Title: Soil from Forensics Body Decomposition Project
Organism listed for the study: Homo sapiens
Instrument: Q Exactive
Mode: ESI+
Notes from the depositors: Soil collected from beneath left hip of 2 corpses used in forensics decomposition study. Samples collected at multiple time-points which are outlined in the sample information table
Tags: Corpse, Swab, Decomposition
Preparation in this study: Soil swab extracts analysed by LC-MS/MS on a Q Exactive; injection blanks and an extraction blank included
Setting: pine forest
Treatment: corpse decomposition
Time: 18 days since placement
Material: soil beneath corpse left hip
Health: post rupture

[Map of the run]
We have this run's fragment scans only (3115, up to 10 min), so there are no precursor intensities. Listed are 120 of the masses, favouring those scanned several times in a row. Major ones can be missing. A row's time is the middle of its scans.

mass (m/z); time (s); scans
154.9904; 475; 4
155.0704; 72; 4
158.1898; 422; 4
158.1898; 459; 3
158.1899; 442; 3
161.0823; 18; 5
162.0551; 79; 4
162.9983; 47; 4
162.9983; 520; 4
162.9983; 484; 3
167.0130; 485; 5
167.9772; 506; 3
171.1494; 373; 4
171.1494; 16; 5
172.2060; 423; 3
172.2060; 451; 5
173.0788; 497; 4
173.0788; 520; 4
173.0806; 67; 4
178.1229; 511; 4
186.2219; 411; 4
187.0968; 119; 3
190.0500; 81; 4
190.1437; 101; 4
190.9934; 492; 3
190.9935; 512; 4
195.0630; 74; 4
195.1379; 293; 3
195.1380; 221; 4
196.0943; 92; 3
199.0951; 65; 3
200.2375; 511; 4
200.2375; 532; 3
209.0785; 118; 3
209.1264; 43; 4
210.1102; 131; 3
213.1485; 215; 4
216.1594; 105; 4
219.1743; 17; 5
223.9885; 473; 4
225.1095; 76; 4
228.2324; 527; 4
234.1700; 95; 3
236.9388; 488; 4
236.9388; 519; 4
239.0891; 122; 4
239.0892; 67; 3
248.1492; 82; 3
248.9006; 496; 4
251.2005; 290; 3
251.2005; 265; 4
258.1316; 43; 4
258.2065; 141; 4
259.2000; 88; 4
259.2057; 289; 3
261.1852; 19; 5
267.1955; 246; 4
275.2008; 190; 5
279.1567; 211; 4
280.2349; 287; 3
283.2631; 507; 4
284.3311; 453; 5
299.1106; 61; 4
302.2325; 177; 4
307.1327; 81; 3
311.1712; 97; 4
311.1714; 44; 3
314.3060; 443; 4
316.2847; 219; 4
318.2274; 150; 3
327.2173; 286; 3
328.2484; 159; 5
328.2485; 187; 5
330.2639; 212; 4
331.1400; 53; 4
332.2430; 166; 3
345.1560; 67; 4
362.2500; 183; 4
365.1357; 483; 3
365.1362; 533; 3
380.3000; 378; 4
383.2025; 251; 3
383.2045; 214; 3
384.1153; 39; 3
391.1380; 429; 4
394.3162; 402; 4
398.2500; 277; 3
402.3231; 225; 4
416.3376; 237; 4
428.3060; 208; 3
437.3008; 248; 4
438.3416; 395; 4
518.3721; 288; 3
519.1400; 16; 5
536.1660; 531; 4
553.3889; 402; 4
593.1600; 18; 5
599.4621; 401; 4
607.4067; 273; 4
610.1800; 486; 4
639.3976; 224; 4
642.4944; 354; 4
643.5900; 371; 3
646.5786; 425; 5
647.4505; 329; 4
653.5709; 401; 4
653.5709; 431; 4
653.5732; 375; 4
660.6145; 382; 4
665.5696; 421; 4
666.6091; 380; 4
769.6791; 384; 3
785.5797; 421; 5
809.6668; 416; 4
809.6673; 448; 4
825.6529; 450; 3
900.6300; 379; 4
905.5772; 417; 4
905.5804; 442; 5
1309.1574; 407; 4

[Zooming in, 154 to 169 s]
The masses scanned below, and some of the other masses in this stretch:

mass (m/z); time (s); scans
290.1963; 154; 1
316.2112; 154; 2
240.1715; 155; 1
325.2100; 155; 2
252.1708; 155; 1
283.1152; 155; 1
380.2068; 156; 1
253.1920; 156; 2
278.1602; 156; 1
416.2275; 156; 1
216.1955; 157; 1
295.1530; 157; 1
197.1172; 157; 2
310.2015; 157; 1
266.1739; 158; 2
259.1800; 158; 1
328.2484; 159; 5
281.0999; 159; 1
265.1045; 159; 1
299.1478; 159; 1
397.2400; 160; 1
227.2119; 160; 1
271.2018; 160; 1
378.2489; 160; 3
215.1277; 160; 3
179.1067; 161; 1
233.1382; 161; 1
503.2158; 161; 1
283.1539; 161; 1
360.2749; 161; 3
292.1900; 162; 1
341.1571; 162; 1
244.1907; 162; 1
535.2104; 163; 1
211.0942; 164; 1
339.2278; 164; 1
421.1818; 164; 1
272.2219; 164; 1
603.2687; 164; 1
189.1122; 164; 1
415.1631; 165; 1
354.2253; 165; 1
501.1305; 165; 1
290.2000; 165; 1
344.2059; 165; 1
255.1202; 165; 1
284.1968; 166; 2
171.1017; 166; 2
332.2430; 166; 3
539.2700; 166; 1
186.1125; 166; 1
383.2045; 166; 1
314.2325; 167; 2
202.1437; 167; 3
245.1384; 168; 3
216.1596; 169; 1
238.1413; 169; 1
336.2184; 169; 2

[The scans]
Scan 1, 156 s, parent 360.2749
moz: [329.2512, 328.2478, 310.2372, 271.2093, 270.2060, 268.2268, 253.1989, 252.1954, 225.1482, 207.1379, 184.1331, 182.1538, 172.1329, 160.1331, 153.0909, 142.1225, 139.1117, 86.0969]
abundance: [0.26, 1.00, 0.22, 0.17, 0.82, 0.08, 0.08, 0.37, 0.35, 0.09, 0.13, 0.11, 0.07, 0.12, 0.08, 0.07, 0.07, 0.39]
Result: Ion formula probably C19H38NO5+. The call may need more than this one scan.
Peaks:
- m/z 139.1117 C9H15O+
- m/z 153.0909 C9H13O2+
- m/z 160.1331 C8H18NO2+
- m/z 172.1329 C9H18NO2+
- m/z 182.1538 C11H20NO+
- m/z 184.1331 C10H18NO2+
- m/z 268.2268 C16H30NO2+ (loss of C3H8O3)
- m/z 270.2060 C15H28NO3+ (loss of C4H10O2)
- m/z 310.2372 C18H32NO3+
- m/z 328.2478 C18H34NO4+ (loss of CH4O)

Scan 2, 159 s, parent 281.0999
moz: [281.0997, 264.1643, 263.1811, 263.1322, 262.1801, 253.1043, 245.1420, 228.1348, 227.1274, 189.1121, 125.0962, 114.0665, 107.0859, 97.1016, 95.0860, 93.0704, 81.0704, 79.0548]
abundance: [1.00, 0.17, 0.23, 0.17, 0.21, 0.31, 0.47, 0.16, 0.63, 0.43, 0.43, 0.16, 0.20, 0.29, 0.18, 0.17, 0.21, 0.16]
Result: Ion formula probably C12H18NaO6+. Another ion of the same compound would help confirm this.
Peaks:
- m/z 79.0548 C6H7+
- m/z 81.0704 C6H9+
- m/z 93.0704 C7H9+
- m/z 95.0860 C7H11+
- m/z 97.1016 C7H13+
- m/z 107.0859 C8H11+
- m/z 189.1121 C9H17O4+ (loss of C3HNaO2)
- m/z 253.1043 C11H18NaO5+ (loss of CO)
- m/z 281.0997 C12H18NaO6+ (precursor)

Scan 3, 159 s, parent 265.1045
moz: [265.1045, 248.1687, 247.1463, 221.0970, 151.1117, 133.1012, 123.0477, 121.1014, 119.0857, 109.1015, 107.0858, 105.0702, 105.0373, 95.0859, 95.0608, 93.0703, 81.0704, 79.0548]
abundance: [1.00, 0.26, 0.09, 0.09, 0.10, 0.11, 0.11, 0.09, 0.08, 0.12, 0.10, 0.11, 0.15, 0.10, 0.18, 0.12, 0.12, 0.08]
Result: Fragments with one fitting formula: 151.1117 C10H15O+, 119.0857 C9H11+, 109.1015 C8H13+, 107.0858 C8H11+, 105.0702 C8H9+, 95.0859 C7H11+, 95.0608 C5H7N2+, 93.0703 C7H9+, 81.0704 C6H9+, 79.0548 C6H7+.

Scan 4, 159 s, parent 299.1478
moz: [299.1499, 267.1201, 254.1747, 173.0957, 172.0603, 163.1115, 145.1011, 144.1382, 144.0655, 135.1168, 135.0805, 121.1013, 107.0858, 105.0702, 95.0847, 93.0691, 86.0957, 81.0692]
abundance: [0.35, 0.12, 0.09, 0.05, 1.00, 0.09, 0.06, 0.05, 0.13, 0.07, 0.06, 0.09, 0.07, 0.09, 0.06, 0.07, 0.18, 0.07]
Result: Fragments with one fitting formula: 145.1011 C11H13+, 135.0805 C9H11O+, 107.0858 C8H11+, 105.0702 C8H9+.

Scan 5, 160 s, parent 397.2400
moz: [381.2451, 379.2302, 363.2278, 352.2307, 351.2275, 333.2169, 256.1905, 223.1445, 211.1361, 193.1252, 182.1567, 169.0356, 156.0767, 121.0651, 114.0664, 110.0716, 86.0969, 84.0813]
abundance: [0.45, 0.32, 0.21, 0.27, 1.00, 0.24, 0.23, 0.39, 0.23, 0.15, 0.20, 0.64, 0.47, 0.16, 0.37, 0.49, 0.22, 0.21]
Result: Neutral losses: H2O to 379.2302. Fragments with one fitting formula: 156.0767 C6H10N3O2+, 121.0651 C8H9O+, 114.0664 C4H8N3O+, 110.0716 C5H8N3+, 86.0969 C5H12N+, 84.0813 C5H10N+.

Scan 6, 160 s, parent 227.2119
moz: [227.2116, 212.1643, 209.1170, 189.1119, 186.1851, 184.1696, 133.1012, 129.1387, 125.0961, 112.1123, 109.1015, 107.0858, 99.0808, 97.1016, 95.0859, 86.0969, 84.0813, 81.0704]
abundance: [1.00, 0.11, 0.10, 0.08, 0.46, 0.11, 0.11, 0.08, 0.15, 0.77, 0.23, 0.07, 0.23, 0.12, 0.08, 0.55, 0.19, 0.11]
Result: Ion formula probably C13H27N2O+.
Peaks:
- m/z 81.0704 C6H9+
- m/z 84.0813 C5H10N+
- m/z 86.0969 C5H12N+
- m/z 95.0859 C7H11+
- m/z 97.1016 C7H13+
- m/z 99.0808 C6H11O+
- m/z 107.0858 C8H11+
- m/z 109.1015 C8H13+
- m/z 112.1123 C7H14N+
- m/z 129.1387 C7H17N2+ (loss of C6H10O)
- m/z 184.1696 C11H22NO+ (loss of C2H5N)
- m/z 186.1851 C11H24NO+ (loss of C2H3N)
- m/z 227.2116 C13H27N2O+ (precursor)

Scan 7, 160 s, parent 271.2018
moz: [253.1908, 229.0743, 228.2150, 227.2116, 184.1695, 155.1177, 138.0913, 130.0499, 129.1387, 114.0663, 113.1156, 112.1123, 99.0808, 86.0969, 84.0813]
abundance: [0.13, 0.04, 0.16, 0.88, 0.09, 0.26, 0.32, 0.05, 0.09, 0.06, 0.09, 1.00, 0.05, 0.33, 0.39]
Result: Ion C14H27N2O3+, likely [M+H]+ of C14H26N2O3; structure open.
Peaks:
- m/z 84.0813 C5H10N+
- m/z 86.0969 C5H12N+
- m/z 99.0808 C6H11O+
- m/z 112.1123 C7H14N+
- m/z 129.1387 C7H17N2+
- m/z 130.0499 C5H8NO3+
- m/z 138.0913 C8H12NO+
- m/z 155.1177 C8H15N2O+
- m/z 184.1695 C11H22NO+ (loss of C3H5NO2)
- m/z 227.2116 C13H27N2O+ (loss of CO2)
- m/z 253.1908 C14H25N2O2+ (loss of H2O)

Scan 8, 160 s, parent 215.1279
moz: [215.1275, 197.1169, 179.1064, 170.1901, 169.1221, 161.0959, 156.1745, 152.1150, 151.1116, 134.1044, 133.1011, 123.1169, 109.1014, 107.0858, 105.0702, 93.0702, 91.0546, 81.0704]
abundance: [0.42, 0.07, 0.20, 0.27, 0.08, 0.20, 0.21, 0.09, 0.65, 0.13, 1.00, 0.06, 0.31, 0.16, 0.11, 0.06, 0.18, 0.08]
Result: The ion is C11H19O4+.
Peaks:
- m/z 81.0704 C6H9+
- m/z 91.0546 C7H7+
- m/z 93.0702 C7H9+
- m/z 105.0702 C8H9+
- m/z 107.0858 C8H11+
- m/z 109.1014 C8H13+
- m/z 123.1169 C9H15+ (loss of C2H4O4)
- m/z 151.1116 C10H15O+ (loss of CH2O2 + H2O)
- m/z 161.0959 C11H13O+ (loss of 3 H2O)
- m/z 169.1221 C10H17O2+ (loss of CH2O2)
- m/z 179.1064 C11H15O2+ (loss of 2 H2O)
- m/z 197.1169 C11H17O3+ (loss of H2O)
- m/z 215.1275 C11H19O4+ (precursor)

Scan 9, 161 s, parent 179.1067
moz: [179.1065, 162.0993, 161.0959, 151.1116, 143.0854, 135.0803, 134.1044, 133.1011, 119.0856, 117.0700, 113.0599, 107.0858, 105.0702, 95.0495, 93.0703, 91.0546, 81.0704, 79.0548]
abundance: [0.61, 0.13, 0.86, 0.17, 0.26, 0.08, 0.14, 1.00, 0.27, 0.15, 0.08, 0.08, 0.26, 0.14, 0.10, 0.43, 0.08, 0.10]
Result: The ion is C11H15O2+. Possibly formed in the source.
Peaks:
- m/z 79.0548 C6H7+
- m/z 81.0704 C6H9+ (loss of C5H6O2)
- m/z 91.0546 C7H7+ (loss of C4H8O2)
- m/z 93.0703 C7H9+ (loss of C4H6O2)
- m/z 95.0495 C6H7O+ (loss of C5H8O)
- m/z 105.0702 C8H9+ (loss of C3H6O2)
- m/z 107.0858 C8H11+ (loss of C3H4O2)
- m/z 113.0599 C6H9O2+ (loss of C5H6)
- m/z 117.0700 C9H9+ (loss of C2H6O2)
- m/z 119.0856 C9H11+ (loss of C2H4O2)
- m/z 135.0803 C9H11O+ (loss of C2H4O)
- m/z 143.0854 C11H11+ (loss of 2 H2O)
- m/z 151.1116 C10H15O+ (loss of CO)
- m/z 161.0959 C11H13O+ (loss of H2O)
- m/z 179.1065 C11H15O2+ (precursor)

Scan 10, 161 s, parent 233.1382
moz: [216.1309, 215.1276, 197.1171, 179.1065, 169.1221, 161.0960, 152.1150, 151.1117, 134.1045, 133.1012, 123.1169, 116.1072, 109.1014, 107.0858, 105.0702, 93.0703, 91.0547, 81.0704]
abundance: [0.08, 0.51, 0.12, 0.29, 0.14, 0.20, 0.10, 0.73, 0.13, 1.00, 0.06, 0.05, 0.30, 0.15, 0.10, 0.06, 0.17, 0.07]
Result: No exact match. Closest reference: Hydroxysebacic acid, O=C(O)CCCCCCC(O)CC(=O)O ([M+H]+ 219.1227), shifted by +14.0157 (+CH2). That gives C11H20O5 ([M+H]+). Likely change: one more CH2 (methylated form or homolog). The scaffold is a hypothesis.
Peaks:
- m/z 81.0704 C6H9+
- m/z 91.0547 C7H7+
- m/z 93.0703 C7H9+
- m/z 105.0702 C8H9+
- m/z 107.0858 C8H11+
- m/z 109.1014 C8H13+
- m/z 123.1169 C9H15+
- m/z 151.1117 C10H15O+
- m/z 161.0960 C11H13O+
- m/z 169.1221 C10H17O2+ (loss of CH2O2 + H2O)
- m/z 179.1065 C11H15O2+ (loss of 3 H2O)
- m/z 197.1171 C11H17O3+ (loss of 2 H2O)
- m/z 215.1276 C11H19O4+ (loss of H2O)

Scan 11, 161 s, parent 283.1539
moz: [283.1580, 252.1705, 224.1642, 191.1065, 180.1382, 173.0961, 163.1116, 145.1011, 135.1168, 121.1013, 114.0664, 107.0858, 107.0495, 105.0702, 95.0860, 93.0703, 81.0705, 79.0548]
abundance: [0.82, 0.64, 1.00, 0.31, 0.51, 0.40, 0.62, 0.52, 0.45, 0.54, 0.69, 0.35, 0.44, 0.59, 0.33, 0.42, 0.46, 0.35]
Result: Fragments with one fitting formula: 145.1011 C11H13+, 114.0664 C4H8N3O+, 107.0858 C8H11+, 107.0495 C7H7O+, 105.0702 C8H9+, 95.0860 C7H11+, 93.0703 C7H9+, 81.0705 C6H9+, 79.0548 C6H7+.

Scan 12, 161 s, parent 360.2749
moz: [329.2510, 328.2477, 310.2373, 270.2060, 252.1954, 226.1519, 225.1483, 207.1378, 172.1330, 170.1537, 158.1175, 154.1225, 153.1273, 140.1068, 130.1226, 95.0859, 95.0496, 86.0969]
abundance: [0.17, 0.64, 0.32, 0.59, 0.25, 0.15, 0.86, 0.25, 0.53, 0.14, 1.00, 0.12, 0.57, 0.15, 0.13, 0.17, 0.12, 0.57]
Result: Ion formula probably C19H38NO5+.
Peaks:
- m/z 86.0969 C5H12N+
- m/z 95.0496 C6H7O+
- m/z 95.0859 C7H11+
- m/z 130.1226 C7H16NO+
- m/z 140.1068 C8H14NO+
- m/z 153.1273 C10H17O+
- m/z 154.1225 C9H16NO+
- m/z 158.1175 C8H16NO2+
- m/z 170.1537 C10H20NO+
- m/z 172.1330 C9H18NO2+
- m/z 270.2060 C15H28NO3+ (loss of C4H10O2)
- m/z 310.2373 C18H32NO3+
- m/z 328.2477 C18H34NO4+ (loss of CH4O)

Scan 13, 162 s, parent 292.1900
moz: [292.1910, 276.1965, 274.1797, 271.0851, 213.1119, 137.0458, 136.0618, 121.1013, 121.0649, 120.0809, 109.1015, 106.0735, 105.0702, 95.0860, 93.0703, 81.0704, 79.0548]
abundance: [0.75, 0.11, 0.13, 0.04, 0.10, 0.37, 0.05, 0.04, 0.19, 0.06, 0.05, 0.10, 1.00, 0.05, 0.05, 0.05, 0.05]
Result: The ion is C17H26NO3+.
Peaks:
- m/z 79.0548 C6H7+
- m/z 81.0704 C6H9+
- m/z 93.0703 C7H9+
- m/z 95.0860 C7H11+
- m/z 105.0702 C8H9+
- m/z 109.1015 C8H13+
- m/z 120.0809 C8H10N+
- m/z 121.0649 C8H9O+
- m/z 274.1797 C17H24NO2+ (loss of H2O)
- m/z 292.1910 C17H26NO3+ (precursor)

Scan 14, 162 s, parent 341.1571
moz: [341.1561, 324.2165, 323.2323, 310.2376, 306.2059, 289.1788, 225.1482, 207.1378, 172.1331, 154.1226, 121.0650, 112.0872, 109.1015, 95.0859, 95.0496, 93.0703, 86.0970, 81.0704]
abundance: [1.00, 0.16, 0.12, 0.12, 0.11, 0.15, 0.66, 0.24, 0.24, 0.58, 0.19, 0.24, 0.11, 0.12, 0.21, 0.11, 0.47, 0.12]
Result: Fragments with one fitting formula: 121.0650 C8H9O+, 112.0872 C5H10N3+, 109.1015 C8H13+, 95.0859 C7H11+, 95.0496 C6H7O+, 93.0703 C7H9+, 86.0970 C5H12N+, 81.0704 C6H9+. Tentative formulas, best first: C13H21N6O5+ 0.11.

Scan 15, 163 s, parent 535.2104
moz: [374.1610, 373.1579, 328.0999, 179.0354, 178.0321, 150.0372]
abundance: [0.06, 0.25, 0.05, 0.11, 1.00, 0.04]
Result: Ion C26H35N2O8S+, likely [M+H]+ of C26H34N2O8S; structure open. Class: Benzothiazepines.
Chance of each structure for C26H34N2O8S [M+H]+:
- COc1ccc(C2Sc3ccccc3N(CCN(C)C)C(=O)C2OC2OC(CO)C(O)C(O)C2O)cc1 (in silico) 0.20
- not listed 0.80
Peaks:
- m/z 150.0372 C8H8NS+
- m/z 178.0321 C9H8NOS+
- m/z 328.0999 C18H18NO3S+
- m/z 373.1579 C20H25N2O3S+

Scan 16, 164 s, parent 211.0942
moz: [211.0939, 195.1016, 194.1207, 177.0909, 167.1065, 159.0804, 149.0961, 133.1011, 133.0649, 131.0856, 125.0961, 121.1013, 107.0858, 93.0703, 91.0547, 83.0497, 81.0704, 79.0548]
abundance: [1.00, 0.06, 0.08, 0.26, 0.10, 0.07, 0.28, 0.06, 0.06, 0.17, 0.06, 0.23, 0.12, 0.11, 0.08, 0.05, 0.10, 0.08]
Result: Ion C9H16NaO4+, likely [M+Na]+ of C9H16O4; structure open. A better scan would help confirm this.
Peaks:
- m/z 79.0548 C6H7+
- m/z 81.0704 C6H9+
- m/z 83.0497 C5H7O+
- m/z 91.0547 C7H7+
- m/z 93.0703 C7H9+
- m/z 107.0858 C8H11+
- m/z 133.0649 C9H9O+
- m/z 211.0939 C9H16NaO4+ (precursor)

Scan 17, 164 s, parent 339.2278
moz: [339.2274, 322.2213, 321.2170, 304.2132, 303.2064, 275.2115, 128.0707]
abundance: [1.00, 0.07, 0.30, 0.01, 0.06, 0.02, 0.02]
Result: Ion C18H31N2O4+, likely [M+H]+ of C18H30N2O4; structure open. Class: Fatty Acyls.
Peaks:
- m/z 128.0707 C6H10NO2+
- m/z 275.2115 C17H27N2O+ (loss of CH2O2 + H2O)
- m/z 303.2064 C18H27N2O2+ (loss of 2 H2O)
- m/z 321.2170 C18H29N2O3+ (loss of H2O)
- m/z 339.2274 C18H31N2O4+ (precursor)

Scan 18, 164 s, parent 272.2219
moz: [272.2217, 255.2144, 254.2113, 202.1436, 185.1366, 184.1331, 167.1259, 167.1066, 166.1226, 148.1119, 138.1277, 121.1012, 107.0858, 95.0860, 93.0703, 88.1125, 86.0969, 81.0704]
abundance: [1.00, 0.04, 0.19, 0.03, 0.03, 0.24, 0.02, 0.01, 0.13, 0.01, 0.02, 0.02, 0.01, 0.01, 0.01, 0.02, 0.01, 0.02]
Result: The ion is C15H30NO3+.
Peaks:
- m/z 81.0704 C6H9+
- m/z 86.0969 C5H12N+
- m/z 88.1125 C5H14N+
- m/z 93.0703 C7H9+
- m/z 95.0860 C7H11+
- m/z 107.0858 C8H11+
- m/z 138.1277 C9H16N+
- m/z 148.1119 C10H14N+
- m/z 184.1331 C10H18NO2+ (loss of C5H12O)
- m/z 202.1436 C10H20NO3+ (loss of C5H10)
- m/z 254.2113 C15H28NO2+ (loss of H2O)
- m/z 272.2217 C15H30NO3+ (precursor)

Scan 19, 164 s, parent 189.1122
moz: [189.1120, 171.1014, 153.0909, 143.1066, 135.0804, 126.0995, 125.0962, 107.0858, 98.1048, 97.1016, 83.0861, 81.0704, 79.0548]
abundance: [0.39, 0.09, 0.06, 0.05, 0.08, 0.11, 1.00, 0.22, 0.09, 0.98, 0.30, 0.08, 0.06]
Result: Appears at about the same time as scan 16, and the two masses fit one molecule, C9H16O4, as [M+Na]+ there and [M+H]+ here. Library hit: Azelaic acid; C9H16O4; [M+H]+; C(=O)(O)CCCCCCCC(=O)O. Shorthand FA 9:1;O2. Class: Lipids and lipid-like molecules / Fatty Acyls.
Peaks:
- m/z 79.0548 C6H7+
- m/z 81.0704 C6H9+
- m/z 83.0861 C6H11+
- m/z 97.1016 C7H13+ (loss of C2H4O4)
- m/z 107.0858 C8H11+
- m/z 135.0804 C9H11O+ (loss of 3 H2O)
- m/z 143.1066 C8H15O2+ (loss of CH2O2)
- m/z 153.0909 C9H13O2+ (loss of 2 H2O)
- m/z 171.1014 C9H15O3+ (loss of H2O)
- m/z 189.1120 C9H17O4+ (precursor)

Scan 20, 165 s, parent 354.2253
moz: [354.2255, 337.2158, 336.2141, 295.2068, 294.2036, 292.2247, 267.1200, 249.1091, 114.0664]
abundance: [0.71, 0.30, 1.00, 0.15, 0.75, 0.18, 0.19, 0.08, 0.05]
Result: Ion C17H33NNaO5+, likely [M+Na]+ of C17H33NO5; structure open. Another ion of the same compound would help confirm this.
Peaks:
- m/z 267.1200 C12H20NaO5+ (loss of C5H13N)
- m/z 292.2247 C16H31NNaO2+ (loss of CH2O3)
- m/z 294.2036 C15H29NNaO3+ (loss of C2H4O2)
- m/z 336.2141 C17H31NNaO4+ (loss of H2O)
- m/z 354.2255 C17H33NNaO5+ (precursor)

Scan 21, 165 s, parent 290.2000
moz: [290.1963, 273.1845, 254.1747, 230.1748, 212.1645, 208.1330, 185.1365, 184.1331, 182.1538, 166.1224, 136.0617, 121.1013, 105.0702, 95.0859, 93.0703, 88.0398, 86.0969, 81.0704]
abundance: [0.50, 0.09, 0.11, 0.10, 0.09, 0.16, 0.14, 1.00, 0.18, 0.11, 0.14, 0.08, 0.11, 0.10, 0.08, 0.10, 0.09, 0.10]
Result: Fragments with one fitting formula: 95.0859 C7H11+, 88.0398 C3H6NO2+, 86.0969 C5H12N+, 81.0704 C6H9+.

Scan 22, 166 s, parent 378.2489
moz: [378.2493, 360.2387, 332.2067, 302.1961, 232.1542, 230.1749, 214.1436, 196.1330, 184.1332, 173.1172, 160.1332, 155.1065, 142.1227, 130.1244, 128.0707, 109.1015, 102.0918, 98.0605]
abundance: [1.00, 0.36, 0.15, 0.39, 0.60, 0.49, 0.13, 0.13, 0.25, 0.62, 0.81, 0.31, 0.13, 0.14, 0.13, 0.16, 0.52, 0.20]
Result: Ion C18H36NO7+; neutral C18H35NO7, RDBE 2; structure open.
Peaks:
- m/z 98.0605 C5H8NO+
- m/z 102.0918 C5H12NO+
- m/z 109.1015 C8H13+
- m/z 128.0707 C6H10NO2+
- m/z 142.1227 C8H16NO+
- m/z 155.1065 C9H15O2+
- m/z 160.1332 C8H18NO2+
- m/z 173.1172 C9H17O3+
- m/z 184.1332 C10H18NO2+
- m/z 196.1330 C11H18NO2+
- m/z 214.1436 C11H20NO3+
- m/z 230.1749 C12H24NO3+
- m/z 232.1542 C11H22NO4+
- m/z 302.1961 C15H28NO5+ (loss of C3H8O2)
- m/z 332.2067 C16H30NO6+ (loss of C2H6O)
- m/z 360.2387 C18H34NO6+ (loss of H2O)
- m/z 378.2493 C18H36NO7+ (precursor)

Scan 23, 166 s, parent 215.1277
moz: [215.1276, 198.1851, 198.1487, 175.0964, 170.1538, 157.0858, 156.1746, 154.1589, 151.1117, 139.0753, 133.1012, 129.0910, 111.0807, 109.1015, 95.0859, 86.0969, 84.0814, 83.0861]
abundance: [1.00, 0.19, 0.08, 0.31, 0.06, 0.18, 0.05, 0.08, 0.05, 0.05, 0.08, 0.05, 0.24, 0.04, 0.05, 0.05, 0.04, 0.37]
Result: Comes out with scan 10, and together they fit one molecule, C11H20O5, as [M+H]+ there and [M+H-H2O]+ here. Without that clue: Neutral losses: CH2O2 + H2O to 151.1117, C5H8O4 to 83.0861. Fragments with one fitting formula: 151.1117 C10H15O+, 129.0910 C7H13O2+, 111.0807 C7H11O+, 109.1015 C8H13+, 95.0859 C7H11+, 86.0969 C5H12N+, 84.0814 C5H10N+, 83.0861 C6H11+.

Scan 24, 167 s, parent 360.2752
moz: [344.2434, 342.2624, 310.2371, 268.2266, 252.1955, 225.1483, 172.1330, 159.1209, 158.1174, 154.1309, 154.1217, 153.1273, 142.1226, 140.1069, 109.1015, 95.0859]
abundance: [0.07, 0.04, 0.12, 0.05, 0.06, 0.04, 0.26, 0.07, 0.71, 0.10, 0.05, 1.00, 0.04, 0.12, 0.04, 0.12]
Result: Ion formula probably C19H38NO5+.
Peaks:
- m/z 95.0859 C7H11+
- m/z 109.1015 C8H13+
- m/z 140.1069 C8H14NO+
- m/z 142.1226 C8H16NO+
- m/z 153.1273 C10H17O+
- m/z 158.1174 C8H16NO2+
- m/z 172.1330 C9H18NO2+
- m/z 268.2266 C16H30NO2+ (loss of C3H8O3)
- m/z 310.2371 C18H32NO3+
- m/z 344.2434 C18H34NO5+ (loss of CH4)

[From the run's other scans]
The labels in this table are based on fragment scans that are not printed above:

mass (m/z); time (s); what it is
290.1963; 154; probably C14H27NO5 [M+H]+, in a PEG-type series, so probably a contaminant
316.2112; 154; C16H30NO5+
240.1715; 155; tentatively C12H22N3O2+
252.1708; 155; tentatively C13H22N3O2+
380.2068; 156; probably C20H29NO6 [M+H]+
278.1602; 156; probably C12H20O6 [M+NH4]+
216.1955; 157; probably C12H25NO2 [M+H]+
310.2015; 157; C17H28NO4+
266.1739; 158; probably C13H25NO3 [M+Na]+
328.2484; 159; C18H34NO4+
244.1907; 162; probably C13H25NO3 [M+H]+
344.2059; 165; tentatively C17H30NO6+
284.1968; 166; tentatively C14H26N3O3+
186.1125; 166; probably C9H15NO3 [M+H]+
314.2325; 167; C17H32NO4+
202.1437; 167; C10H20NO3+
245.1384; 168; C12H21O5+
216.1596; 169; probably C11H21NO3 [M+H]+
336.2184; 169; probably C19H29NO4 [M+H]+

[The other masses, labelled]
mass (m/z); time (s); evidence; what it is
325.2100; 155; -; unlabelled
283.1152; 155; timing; probably [M+Na]+ of the molecule that gives 278.1602 (C12H20O6)
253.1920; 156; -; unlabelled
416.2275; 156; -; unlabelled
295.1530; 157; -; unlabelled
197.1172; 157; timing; probably [M+H-2H2O]+ of the molecule that gives 233.1382 (C11H20O5)
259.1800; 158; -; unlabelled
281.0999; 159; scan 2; tentatively C12H18NaO6+
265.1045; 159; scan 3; unlabelled
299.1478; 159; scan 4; unlabelled
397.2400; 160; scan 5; unlabelled
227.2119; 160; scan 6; tentatively C13H27N2O+
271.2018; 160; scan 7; probably C14H26N2O3 [M+H]+
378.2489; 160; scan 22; C18H36NO7+, in a PEG-type series, so probably a contaminant
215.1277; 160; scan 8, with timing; probably [M+H-H2O]+ of the molecule that gives 233.1382 (C11H20O5)
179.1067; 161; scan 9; C11H15O2+
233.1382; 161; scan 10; probably C11H20O5 [M+H]+
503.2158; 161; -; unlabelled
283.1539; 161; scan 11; unlabelled
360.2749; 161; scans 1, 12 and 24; tentatively C19H38NO5+
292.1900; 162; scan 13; C17H26NO3+
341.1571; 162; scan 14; unlabelled
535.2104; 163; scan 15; probably C26H34N2O8S [M+H]+
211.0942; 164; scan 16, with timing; probably [M+Na]+ of the molecule that gives 189.1122 (putatively Azelaic acid)
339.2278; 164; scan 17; probably C18H30N2O4 [M+H]+
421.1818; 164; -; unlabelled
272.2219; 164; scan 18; C15H30NO3+
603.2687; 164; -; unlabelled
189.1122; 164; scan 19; putatively Azelaic acid, C9H16O4 [M+H]+
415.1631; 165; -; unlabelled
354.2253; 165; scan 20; probably C17H33NO5 [M+Na]+
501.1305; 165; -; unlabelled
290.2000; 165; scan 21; unlabelled
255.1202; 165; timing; probably [M+Na]+ of the molecule that gives 233.1382 (C11H20O5)
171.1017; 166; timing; probably [M+H-H2O]+ of the molecule that gives 189.1122 (putatively Azelaic acid)
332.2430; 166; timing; probably [M+H]+ of the molecule that gives 354.2253 (C17H33NO5)
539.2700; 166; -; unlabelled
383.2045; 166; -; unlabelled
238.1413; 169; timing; probably [M+Na]+ of the molecule that gives 216.1596 (C11H21NO3)

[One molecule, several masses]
- At 156 s, 2 masses probably come from one molecule, C12H20O6: 278.1602 [M+NH4]+ and 283.1152 [M+Na]+.
- At 161 s, 4 masses probably come from one molecule, C11H20O5: 233.1382 [M+H]+, 255.1202 [M+Na]+, 215.1277 [M+H-H2O]+ and 197.1172 [M+H-2H2O]+.
- At 164 s, 3 masses probably come from one molecule, putatively Azelaic acid (C9H16O4): 189.1122 [M+H]+, 211.0942 [M+Na]+ and 171.1017 [M+H-H2O]+.
- At 165 s, 2 masses probably come from one molecule, C17H33NO5: 354.2253 [M+Na]+ and 332.2430 [M+H]+.
- At 169 s, 2 masses probably come from one molecule, C11H21NO3: 216.1596 [M+H]+ and 238.1413 [M+Na]+.